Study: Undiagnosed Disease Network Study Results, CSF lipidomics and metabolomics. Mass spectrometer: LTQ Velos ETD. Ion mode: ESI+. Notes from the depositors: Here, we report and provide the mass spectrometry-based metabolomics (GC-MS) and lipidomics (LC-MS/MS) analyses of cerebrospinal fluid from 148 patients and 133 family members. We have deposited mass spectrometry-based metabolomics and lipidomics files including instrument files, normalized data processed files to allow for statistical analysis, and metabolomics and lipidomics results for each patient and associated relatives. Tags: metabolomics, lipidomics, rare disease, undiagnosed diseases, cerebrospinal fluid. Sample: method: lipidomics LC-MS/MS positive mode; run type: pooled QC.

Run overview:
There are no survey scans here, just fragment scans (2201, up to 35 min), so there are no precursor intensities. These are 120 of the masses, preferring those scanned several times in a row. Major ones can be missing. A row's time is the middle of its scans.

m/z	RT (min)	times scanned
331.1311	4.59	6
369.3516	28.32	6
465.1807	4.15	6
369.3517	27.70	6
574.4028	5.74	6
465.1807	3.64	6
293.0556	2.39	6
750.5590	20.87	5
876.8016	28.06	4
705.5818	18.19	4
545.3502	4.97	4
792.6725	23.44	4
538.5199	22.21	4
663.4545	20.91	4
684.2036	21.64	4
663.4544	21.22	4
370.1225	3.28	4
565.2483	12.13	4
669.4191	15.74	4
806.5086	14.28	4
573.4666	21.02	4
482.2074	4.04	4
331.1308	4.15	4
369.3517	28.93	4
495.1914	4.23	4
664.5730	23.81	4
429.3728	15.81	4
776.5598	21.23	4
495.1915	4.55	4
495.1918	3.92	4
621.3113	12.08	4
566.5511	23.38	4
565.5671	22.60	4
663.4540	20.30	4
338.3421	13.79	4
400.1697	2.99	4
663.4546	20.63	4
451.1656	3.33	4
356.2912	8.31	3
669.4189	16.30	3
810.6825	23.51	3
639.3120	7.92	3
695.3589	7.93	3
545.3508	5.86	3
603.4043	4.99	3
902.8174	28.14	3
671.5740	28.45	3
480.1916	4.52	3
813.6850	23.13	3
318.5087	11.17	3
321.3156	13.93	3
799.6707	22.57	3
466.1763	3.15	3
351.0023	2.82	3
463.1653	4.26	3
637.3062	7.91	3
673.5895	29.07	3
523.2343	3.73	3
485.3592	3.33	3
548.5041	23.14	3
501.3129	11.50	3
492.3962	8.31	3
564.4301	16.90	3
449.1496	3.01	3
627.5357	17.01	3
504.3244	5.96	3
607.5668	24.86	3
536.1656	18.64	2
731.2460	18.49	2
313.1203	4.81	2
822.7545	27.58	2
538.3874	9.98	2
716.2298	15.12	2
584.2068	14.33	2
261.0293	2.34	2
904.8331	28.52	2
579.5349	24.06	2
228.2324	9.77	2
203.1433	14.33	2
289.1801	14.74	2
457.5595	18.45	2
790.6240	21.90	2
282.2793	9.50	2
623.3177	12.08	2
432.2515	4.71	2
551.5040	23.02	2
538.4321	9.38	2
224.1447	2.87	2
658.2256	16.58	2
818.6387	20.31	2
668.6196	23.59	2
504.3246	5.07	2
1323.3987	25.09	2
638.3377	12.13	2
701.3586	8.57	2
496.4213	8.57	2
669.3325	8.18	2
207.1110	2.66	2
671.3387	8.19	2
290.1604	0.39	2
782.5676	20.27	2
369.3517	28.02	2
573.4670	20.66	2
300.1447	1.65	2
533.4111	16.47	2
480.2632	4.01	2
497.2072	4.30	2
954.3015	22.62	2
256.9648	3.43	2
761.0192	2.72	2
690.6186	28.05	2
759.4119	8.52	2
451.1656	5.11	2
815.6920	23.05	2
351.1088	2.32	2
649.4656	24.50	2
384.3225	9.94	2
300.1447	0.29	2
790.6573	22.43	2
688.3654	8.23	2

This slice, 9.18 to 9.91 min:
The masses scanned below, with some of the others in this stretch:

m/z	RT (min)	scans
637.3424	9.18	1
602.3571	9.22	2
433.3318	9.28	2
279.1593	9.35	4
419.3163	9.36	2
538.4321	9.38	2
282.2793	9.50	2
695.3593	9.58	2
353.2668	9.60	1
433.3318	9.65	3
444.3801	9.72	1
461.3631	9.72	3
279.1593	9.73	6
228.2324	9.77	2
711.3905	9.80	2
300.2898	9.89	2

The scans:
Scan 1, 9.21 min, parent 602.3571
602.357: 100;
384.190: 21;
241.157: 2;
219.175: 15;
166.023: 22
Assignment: [M+Na]+ of C34H49N3O5, probably Cn1c(=O)n(Cc2cc(C(C)(C)C)c(O)c(C(C)(C)C)c2)c(=O)n(Cc2cc(C(C)(C)C)c(O)c(C(C)(C)C)c2)c1=O. Confidence 0.77. Likely class: Benzene and substituted derivatives.
Candidates for C34H49N3O5 [M+Na]+, with the chance of each:
  Cn1c(=O)n(Cc2cc(C(C)(C)C)c(O)c(C(C)(C)C)c2)c(=O)n(Cc2cc(C(C)(C)C)c(O)c(C(C)(C)C)c2)c1=O, p=77%
  not listed, p=23%
Fragment ions:
  166.023 C4H5N3NaO3+
  219.175 C15H23O+ from *Cc1cc(C(C)(C)C)c(O)c(C(C)(C)C)c1
  241.157 C15H22NaO+
  384.190 C19H27N3NaO4+
  602.357 C34H49N3NaO5+ precursor

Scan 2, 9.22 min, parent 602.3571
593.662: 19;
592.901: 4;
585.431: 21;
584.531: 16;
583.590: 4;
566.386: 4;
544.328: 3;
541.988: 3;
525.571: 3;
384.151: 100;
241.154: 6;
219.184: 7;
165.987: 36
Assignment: Composition C34H49N3NaO5+; not identified further. This scan alone may not settle the call.

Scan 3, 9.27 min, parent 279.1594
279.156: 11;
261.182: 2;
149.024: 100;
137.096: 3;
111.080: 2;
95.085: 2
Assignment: Tentatively Dibutyl phthalate, CCCCOC(=O)c1ccccc1C(=O)OCCCC or a related isomer (C16H22O4, [M+H]+). Confidence 0.51. Likely class: Benzene and substituted derivatives.
Fragment ions:
  149.024 C8H5O3+

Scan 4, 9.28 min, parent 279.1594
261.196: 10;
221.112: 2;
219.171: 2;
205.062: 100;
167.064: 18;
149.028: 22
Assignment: Composition C16H23O4+; not identified further. This scan alone may not settle the call. Some main peaks are unassigned, so the spectrum may be mixed.

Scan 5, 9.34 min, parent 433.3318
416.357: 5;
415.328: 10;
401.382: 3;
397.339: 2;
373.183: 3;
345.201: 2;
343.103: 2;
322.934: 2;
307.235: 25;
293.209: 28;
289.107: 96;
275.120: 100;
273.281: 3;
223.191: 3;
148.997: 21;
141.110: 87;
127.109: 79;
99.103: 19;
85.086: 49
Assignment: Ion formula probably C27H45O4+. Some main peaks are unassigned, so the spectrum may be mixed.

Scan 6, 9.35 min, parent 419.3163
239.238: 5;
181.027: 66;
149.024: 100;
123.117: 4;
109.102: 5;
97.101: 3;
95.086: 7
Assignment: Ion C26H43O4+, likely [M+H]+ of C26H42O4; structure open. Confidence 0.81.
Fragment ions:
  95.086 C7H11+
  109.102 C8H13+
  149.024 C8H5O3+
  239.238 C16H31O+

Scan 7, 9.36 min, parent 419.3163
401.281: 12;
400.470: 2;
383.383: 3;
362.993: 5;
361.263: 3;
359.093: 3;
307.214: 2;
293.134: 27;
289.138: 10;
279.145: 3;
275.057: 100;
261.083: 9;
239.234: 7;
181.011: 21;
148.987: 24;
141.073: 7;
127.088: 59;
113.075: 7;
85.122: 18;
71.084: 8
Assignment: Ion formula probably C26H43O4+. This scan alone may not settle the call. Some main peaks are unassigned, so the spectrum may be mixed.

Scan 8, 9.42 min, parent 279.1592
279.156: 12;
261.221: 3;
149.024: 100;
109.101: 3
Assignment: Ion C16H23O4+, likely [M+H]+ of C16H22O4; structure open. Confidence 0.86. Likely class: Benzene and substituted derivatives.
Fragment ions:
  149.024 C8H5O3+
  279.156 C16H23O4+ precursor

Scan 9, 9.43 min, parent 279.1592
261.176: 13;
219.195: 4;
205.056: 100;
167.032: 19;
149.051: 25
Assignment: Composition C16H23O4+; not identified further. This scan alone may not settle the call. Some main peaks are unassigned, so the spectrum may be mixed.

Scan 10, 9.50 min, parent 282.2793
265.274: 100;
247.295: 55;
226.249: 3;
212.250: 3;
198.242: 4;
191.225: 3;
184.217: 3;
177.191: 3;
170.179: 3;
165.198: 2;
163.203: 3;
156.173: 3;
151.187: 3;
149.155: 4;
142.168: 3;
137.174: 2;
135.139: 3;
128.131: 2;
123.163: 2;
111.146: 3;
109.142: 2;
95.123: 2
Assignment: Ion formula probably C18H36NO+.

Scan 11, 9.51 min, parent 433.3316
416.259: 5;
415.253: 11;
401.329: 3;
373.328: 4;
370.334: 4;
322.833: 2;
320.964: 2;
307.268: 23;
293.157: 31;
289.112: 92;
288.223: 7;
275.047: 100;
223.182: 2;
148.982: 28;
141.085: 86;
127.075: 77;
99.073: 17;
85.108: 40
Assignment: Ion formula probably C27H45O4+. Some main peaks are unassigned, so the spectrum may be mixed.

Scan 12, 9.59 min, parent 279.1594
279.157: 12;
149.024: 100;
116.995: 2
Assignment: Ion C16H23O4+, likely [M+H]+ of C16H22O4; structure open. Confidence 0.83. Likely class: Benzene and substituted derivatives.
Candidates for C16H22O4 [M+H]+, with the chance of each:
  Dibutyl phthalate, CCCCOC(=O)c1ccccc1C(=O)OCCCC, p=34%
  Diisobutyl phthalate, CC(C)COC(=O)c1ccccc1C(=O)OCC(C)C, p=5%
  Octyl hydrogen phthalate, CCCCCCCCOC(=O)c1ccccc1C(=O)O, p=4%
  not listed, p=57%
Fragment ions:
  149.024 C8H5O3+
  279.157 C16H23O4+ precursor

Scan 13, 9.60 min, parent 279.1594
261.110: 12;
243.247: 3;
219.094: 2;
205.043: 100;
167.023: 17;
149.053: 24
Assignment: Composition C16H23O4+; not identified further. This scan alone may not settle the call. Some main peaks are unassigned, so the spectrum may be mixed.

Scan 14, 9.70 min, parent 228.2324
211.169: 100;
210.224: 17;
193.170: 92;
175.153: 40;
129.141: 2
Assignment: Composition C14H30NO+; not identified further. This scan alone may not settle the call. Some main peaks are unassigned, so the spectrum may be mixed.

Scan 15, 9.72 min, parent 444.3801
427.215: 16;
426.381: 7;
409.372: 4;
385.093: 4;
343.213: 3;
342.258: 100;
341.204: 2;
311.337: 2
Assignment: Ion formula probably C24H50N3O4+. This scan alone may not settle the call. Some main peaks are unassigned, so the spectrum may be mixed.

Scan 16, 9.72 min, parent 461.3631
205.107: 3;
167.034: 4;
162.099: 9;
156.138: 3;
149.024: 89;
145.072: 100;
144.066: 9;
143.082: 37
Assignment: Ion formula probably C29H49O4+. Some main peaks are unassigned, so the spectrum may be mixed.

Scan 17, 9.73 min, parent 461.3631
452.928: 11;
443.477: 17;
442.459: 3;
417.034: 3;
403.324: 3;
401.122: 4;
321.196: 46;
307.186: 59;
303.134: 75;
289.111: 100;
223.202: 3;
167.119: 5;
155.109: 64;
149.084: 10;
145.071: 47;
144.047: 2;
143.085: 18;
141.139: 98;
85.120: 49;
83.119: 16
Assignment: Fragments with one fitting formula: 167.119 C9H15N2O+, 143.085 C11H11+, 141.139 C8H17N2+. No confident formula. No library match.

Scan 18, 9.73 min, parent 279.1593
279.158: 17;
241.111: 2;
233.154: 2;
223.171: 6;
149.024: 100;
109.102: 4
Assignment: Tentatively Dibutyl phthalate, CCCCOC(=O)c1ccccc1C(=O)OCCCC or a related isomer (C16H22O4, [M+H]+). Confidence 0.51. Likely class: Benzene and substituted derivatives.
Fragment ions:
  149.024 C8H5O3+
  279.158 C16H23O4+ precursor

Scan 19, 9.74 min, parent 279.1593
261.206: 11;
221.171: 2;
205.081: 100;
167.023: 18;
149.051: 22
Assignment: Composition C16H23O4+; not identified further. This scan alone may not settle the call. Some main peaks are unassigned, so the spectrum may be mixed.

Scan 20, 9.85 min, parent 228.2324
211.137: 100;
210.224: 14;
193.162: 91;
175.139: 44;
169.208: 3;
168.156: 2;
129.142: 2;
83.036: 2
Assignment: Ion formula probably C14H30NO+. This scan alone may not settle the call. Some main peaks are unassigned, so the spectrum may be mixed.

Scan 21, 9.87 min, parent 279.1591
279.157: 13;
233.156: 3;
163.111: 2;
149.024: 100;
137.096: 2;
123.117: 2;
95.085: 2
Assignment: Tentatively Dibutyl phthalate, CCCCOC(=O)c1ccccc1C(=O)OCCCC or a related isomer (C16H22O4, [M+H]+). Confidence 0.52. Likely class: Benzene and substituted derivatives.
Fragment ions:
  149.024 C8H5O3+
  279.157 C16H23O4+ precursor

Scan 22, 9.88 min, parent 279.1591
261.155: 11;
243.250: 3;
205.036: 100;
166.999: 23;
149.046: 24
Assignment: Composition C16H23O4+; not identified further. This scan alone may not settle the call. Some main peaks are unassigned, so the spectrum may be mixed.

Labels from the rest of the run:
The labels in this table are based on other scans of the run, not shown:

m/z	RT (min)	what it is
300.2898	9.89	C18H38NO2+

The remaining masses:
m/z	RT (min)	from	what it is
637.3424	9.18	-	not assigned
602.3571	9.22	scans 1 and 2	likely Cn1c(=O)n(Cc2cc(C(C)(C)C)c(O)c(C(C)(C)C)c2)c(=O)n(Cc2cc(C(C)(C)C)c(O)c(C(C)(C)C)c2)c1=O, C34H49N3O5 [M+Na]+, usually a lab contaminant
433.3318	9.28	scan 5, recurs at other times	tentatively C27H45O4+ (the spectrum may be mixed) (perhaps background, or a peak's tail)
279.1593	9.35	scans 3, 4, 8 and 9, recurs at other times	tentatively Dibutyl phthalate or an isomer, C16H22O4 [M+H]+, usually a lab contaminant (perhaps background, or a peak's tail)
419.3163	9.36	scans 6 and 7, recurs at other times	probably C26H42O4 [M+H]+ (perhaps background, or a peak's tail)
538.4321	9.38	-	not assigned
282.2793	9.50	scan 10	tentatively C18H36NO+
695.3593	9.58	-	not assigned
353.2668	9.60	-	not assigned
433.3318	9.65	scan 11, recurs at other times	tentatively C27H45O4+ (the spectrum may be mixed) (perhaps background, or a peak's tail)
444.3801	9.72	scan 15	tentatively C24H50N3O4+ (the spectrum may be mixed)
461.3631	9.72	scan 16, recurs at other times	tentatively C29H49O4+ (the spectrum may be mixed) (perhaps background, or a peak's tail)
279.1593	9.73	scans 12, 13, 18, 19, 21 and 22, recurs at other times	tentatively Dibutyl phthalate or an isomer, C16H22O4 [M+H]+, usually a lab contaminant (perhaps background, or a peak's tail)
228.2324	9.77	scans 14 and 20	probably C14H30NO+ (the spectrum may be mixed)
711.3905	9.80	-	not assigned